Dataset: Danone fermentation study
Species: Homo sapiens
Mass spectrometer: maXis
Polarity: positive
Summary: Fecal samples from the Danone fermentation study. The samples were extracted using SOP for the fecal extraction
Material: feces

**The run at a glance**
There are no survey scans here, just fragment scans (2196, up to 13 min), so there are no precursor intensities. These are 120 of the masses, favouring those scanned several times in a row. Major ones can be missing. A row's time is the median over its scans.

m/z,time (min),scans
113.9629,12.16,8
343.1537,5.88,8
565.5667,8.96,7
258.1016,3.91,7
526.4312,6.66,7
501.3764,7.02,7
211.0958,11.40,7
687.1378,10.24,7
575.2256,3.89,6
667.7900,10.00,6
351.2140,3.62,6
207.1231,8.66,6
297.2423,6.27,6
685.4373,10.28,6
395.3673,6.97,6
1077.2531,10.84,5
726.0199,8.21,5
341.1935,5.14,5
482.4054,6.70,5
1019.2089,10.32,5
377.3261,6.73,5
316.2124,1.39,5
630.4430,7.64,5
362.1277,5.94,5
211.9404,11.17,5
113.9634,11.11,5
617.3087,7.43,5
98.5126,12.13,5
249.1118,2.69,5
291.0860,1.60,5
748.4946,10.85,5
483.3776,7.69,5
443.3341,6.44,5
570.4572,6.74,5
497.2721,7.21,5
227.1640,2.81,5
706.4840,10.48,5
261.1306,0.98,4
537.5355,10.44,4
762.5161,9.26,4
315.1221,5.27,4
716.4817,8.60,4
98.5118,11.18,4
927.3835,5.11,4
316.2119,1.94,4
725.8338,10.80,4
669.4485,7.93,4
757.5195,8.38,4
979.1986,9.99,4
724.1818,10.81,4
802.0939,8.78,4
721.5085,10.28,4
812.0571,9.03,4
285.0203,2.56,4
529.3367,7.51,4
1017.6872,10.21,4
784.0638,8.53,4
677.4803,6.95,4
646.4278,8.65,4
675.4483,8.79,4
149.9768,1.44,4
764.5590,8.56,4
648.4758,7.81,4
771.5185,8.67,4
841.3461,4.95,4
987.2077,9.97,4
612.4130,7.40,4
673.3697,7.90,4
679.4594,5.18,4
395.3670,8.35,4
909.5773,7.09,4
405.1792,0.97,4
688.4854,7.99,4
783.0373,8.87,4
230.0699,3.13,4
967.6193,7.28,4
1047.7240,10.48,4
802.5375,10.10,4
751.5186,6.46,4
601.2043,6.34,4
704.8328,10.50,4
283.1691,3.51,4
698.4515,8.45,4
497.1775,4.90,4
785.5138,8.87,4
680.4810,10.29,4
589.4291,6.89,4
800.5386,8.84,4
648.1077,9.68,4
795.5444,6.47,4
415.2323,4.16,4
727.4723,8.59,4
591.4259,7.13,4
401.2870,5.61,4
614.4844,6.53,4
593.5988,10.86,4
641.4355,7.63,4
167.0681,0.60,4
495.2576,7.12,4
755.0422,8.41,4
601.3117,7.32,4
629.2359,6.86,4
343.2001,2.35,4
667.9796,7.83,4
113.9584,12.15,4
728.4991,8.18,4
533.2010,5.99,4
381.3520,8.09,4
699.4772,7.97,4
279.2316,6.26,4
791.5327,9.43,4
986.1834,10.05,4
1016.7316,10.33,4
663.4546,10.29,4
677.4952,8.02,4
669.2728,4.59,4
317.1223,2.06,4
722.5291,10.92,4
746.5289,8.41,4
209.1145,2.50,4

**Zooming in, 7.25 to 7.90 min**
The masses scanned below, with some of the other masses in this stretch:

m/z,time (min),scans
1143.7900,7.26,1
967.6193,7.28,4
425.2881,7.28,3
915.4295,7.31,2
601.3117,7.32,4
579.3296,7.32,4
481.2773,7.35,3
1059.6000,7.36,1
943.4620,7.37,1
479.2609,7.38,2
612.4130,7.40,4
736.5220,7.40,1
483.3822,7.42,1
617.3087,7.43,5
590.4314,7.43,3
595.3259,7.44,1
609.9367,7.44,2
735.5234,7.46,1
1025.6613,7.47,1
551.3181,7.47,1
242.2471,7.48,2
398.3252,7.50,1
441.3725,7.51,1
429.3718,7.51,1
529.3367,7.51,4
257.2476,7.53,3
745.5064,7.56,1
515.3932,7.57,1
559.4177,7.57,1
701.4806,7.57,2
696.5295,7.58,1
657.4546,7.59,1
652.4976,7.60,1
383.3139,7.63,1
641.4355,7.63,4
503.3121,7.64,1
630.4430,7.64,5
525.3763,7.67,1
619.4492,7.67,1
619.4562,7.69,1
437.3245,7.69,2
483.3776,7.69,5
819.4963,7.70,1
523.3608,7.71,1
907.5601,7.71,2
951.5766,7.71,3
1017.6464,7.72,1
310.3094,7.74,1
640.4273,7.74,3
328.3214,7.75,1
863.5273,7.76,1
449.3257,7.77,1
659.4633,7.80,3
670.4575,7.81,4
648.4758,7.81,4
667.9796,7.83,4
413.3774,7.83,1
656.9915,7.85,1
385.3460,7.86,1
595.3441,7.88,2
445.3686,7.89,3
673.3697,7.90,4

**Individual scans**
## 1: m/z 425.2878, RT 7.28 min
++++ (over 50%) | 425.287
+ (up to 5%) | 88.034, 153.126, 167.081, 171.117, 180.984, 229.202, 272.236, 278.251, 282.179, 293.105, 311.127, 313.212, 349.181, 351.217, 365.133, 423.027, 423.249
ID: Ion formula probably C22H42NaO6+. This scan alone may not settle the call.

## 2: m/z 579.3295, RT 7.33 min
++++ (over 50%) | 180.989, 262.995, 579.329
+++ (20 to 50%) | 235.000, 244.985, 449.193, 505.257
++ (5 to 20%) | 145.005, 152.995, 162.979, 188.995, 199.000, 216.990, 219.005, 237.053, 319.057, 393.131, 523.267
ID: Losses from the precursor: C4H8 to 523.267. Fragment formulas: 449.193 C20H34O9P+, 262.995 C8H8O8P+, 235.000 C7H8O7P+, 180.989 C4H6O6P+. Ion formula probably C28H52O10P+. Confidence 0.67.

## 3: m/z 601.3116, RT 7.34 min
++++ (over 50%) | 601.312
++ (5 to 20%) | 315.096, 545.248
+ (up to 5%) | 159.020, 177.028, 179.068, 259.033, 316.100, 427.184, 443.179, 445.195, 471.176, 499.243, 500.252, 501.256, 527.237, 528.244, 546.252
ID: Losses from the precursor: C4H8 to 545.248. Likely formula C28H51O10P ([M+Na]+, ion C28H51NaO10P+). Confidence 0.84.

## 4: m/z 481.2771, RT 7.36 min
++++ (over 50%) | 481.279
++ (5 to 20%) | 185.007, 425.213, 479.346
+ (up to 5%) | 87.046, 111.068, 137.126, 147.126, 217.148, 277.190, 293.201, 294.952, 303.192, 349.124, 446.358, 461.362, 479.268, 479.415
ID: Losses from the precursor: C4H8 to 425.213. Ion formula probably C24H42NaO8+. This ion alone may not settle the call.

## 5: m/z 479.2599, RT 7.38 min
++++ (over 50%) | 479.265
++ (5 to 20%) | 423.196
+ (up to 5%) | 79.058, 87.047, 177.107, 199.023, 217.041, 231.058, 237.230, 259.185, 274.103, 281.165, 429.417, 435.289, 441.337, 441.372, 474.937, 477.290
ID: Losses from the precursor: C4H8 to 423.196.

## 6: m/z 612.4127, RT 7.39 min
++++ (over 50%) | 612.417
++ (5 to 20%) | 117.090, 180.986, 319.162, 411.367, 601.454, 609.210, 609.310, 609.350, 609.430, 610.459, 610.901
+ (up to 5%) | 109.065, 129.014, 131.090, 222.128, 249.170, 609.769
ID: Low-mass fragments fit 109.065 C7H9O+.

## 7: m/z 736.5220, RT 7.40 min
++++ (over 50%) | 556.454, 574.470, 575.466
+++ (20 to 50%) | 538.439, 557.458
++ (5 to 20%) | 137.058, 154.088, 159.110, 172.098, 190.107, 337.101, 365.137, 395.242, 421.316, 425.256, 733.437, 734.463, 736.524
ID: Losses from the precursor: C6H10O5 to 574.470.

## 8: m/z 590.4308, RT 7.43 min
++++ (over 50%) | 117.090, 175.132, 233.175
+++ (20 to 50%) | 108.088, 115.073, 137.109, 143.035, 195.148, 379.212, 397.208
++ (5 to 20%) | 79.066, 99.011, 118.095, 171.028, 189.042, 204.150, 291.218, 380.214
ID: Unassigned.

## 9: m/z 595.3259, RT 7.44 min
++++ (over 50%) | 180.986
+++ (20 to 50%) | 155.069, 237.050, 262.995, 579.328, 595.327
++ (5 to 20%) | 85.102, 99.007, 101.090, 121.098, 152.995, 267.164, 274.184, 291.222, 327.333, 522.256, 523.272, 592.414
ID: Low-mass fragments fit 99.007 C4H3O3+, 85.102 C6H13+.

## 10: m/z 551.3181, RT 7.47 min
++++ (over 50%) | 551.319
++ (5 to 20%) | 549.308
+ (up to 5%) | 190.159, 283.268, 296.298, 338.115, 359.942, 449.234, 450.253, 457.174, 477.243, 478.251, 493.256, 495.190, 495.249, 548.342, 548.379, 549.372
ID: Ion formula probably C28H48NaO9+. This ion alone may not settle the call.

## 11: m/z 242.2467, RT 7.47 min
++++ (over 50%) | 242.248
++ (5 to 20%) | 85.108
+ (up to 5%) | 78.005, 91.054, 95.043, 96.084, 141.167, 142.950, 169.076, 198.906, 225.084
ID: Ion formula probably C15H32NO+. This scan alone may not settle the call.

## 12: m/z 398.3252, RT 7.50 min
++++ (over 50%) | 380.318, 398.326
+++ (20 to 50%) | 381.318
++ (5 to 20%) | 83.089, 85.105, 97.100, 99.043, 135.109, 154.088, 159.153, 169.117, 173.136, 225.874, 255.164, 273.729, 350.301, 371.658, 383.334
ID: Ion formula probably C23H44NO4+.

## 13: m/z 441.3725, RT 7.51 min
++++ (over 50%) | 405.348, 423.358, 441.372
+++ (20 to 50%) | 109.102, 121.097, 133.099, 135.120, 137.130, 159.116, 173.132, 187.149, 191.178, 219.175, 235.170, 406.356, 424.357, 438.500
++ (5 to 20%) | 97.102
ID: Ion formula probably C30H49O2+.

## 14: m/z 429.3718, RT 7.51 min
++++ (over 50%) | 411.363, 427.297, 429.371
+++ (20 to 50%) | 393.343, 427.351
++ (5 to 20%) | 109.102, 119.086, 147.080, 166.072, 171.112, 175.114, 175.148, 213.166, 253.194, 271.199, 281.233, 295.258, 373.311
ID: The ion is C29H49O2+.

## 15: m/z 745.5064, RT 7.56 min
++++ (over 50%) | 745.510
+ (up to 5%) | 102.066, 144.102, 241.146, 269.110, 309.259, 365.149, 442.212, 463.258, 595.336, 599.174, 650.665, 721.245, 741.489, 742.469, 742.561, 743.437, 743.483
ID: Ion formula probably C38H74NaO12+. This scan alone may not settle the call.

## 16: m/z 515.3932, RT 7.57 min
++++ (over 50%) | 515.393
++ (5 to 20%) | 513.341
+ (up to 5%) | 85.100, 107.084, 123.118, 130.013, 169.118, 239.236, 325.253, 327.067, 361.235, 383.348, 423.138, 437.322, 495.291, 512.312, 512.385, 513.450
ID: Low-mass fragments fit 85.100 C6H13+.

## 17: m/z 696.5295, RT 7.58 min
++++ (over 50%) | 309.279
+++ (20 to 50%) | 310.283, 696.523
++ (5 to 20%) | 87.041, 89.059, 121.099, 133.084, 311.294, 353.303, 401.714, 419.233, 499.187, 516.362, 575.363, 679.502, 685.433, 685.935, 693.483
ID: Losses from the precursor: NH3 to 679.502. Likely formula C36H70O11 ([M+NH4]+, ion C36H74NO11+). This scan alone may not settle the call. Confidence 0.73.
Ranked candidates for C36H70O11 [M+NH4]+:
CCCCCCCCC=CCCCCCCCC(=O)OCCOCCOCCOCCOCCOCCOCCOCCOCCO, p=0.48
none of these, p=0.52

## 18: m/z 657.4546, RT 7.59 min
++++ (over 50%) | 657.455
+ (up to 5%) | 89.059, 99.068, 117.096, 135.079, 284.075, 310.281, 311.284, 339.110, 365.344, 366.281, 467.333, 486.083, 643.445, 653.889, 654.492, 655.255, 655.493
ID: Ion formula probably C34H66NaO10+. This ion alone may not settle the call.

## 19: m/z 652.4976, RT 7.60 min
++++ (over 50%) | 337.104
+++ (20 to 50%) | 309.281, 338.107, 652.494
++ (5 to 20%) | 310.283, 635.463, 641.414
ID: Ion formula probably C34H70NO10+. This scan alone may not settle the call.

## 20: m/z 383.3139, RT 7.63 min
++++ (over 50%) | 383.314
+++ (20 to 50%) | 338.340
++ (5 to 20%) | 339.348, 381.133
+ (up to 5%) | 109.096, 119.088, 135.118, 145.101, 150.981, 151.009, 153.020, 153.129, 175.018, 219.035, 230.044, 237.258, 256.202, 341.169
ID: Low-mass fragments fit 145.101 C11H13+.

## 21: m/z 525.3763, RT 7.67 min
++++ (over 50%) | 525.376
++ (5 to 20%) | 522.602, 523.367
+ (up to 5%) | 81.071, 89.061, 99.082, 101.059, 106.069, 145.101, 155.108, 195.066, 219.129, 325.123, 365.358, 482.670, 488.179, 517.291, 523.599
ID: Ion formula probably C28H54NaO7+. This scan alone may not settle the call.

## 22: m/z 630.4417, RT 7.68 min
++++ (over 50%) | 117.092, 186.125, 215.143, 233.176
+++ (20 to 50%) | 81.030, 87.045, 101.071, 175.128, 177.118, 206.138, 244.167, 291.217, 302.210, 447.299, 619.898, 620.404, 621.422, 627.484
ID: Low-mass fragments fit 117.092 C6H13O2+, 101.071 C4H9N2O+, 87.045 C4H7O2+.

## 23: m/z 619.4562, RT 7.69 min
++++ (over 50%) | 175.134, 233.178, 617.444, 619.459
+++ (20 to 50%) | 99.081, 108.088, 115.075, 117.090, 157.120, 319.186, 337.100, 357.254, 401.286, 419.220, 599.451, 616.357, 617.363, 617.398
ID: Losses from the precursor: HF to 599.451. Low-mass fragments fit 99.081 C6H11O+.

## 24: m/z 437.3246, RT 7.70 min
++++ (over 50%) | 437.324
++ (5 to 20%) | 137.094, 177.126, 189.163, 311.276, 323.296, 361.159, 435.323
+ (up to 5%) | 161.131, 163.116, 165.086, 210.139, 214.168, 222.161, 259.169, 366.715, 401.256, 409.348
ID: Ion formula probably C26H45O5+. This scan alone may not settle the call.

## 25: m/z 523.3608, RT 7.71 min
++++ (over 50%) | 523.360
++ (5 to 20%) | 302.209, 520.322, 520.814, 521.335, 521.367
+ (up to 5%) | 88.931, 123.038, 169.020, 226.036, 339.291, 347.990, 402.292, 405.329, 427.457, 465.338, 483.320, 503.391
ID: Ion formula probably C30H51O7+. This scan alone may not settle the call.

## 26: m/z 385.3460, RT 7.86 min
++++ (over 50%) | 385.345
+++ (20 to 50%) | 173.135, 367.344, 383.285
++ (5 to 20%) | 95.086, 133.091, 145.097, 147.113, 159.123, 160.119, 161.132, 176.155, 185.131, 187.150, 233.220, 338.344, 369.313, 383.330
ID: Ion formula probably C27H45O+.

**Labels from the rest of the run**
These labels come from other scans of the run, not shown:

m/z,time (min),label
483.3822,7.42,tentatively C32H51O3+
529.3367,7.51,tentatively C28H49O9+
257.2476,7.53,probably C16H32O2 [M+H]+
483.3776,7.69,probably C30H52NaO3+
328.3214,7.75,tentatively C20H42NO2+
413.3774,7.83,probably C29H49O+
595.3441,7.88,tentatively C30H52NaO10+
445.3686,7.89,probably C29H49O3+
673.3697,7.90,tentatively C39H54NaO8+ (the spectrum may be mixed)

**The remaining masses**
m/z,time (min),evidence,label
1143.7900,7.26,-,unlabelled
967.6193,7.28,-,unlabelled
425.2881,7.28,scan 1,tentatively C22H42NaO6+
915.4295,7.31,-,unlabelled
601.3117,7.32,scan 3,probably C28H51O10P [M+Na]+
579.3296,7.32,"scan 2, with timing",probably [M+H]+ of the molecule that gives 601.3117 (C28H51O10P)
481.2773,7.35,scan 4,tentatively C24H42NaO8+
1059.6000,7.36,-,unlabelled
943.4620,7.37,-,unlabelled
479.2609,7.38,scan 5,unlabelled
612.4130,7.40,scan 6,unlabelled
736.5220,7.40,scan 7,unlabelled
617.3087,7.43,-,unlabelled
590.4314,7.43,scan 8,unlabelled
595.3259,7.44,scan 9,unlabelled
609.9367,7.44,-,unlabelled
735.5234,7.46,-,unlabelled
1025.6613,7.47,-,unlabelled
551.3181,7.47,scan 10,tentatively C28H48NaO9+
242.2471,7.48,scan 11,tentatively C15H32NO+
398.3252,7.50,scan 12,tentatively C23H44NO4+
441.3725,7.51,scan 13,tentatively C30H49O2+
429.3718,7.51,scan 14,probably C29H49O2+
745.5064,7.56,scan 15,tentatively C38H74NaO12+
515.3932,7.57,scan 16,unlabelled
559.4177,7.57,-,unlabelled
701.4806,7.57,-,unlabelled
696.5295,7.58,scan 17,probably C36H70O11 [M+NH4]+
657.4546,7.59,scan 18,tentatively C34H66NaO10+
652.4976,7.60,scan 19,tentatively C34H70NO10+
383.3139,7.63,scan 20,unlabelled
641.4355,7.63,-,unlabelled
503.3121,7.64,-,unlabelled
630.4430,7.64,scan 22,unlabelled
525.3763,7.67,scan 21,tentatively C28H54NaO7+
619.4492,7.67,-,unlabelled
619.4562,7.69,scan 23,unlabelled
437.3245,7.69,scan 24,tentatively C26H45O5+
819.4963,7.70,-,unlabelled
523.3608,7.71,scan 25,tentatively C30H51O7+
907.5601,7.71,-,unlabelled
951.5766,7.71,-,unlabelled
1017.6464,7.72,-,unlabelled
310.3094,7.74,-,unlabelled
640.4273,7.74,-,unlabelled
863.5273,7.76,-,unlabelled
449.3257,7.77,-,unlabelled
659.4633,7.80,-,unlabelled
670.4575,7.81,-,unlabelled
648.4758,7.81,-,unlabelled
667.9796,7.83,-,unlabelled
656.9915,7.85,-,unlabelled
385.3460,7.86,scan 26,tentatively C27H45O+

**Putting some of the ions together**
- At 7.32 min, 2 masses probably come from one molecule, C28H51O10P: 601.3117 [M+Na]+ and 579.3296 [M+H]+.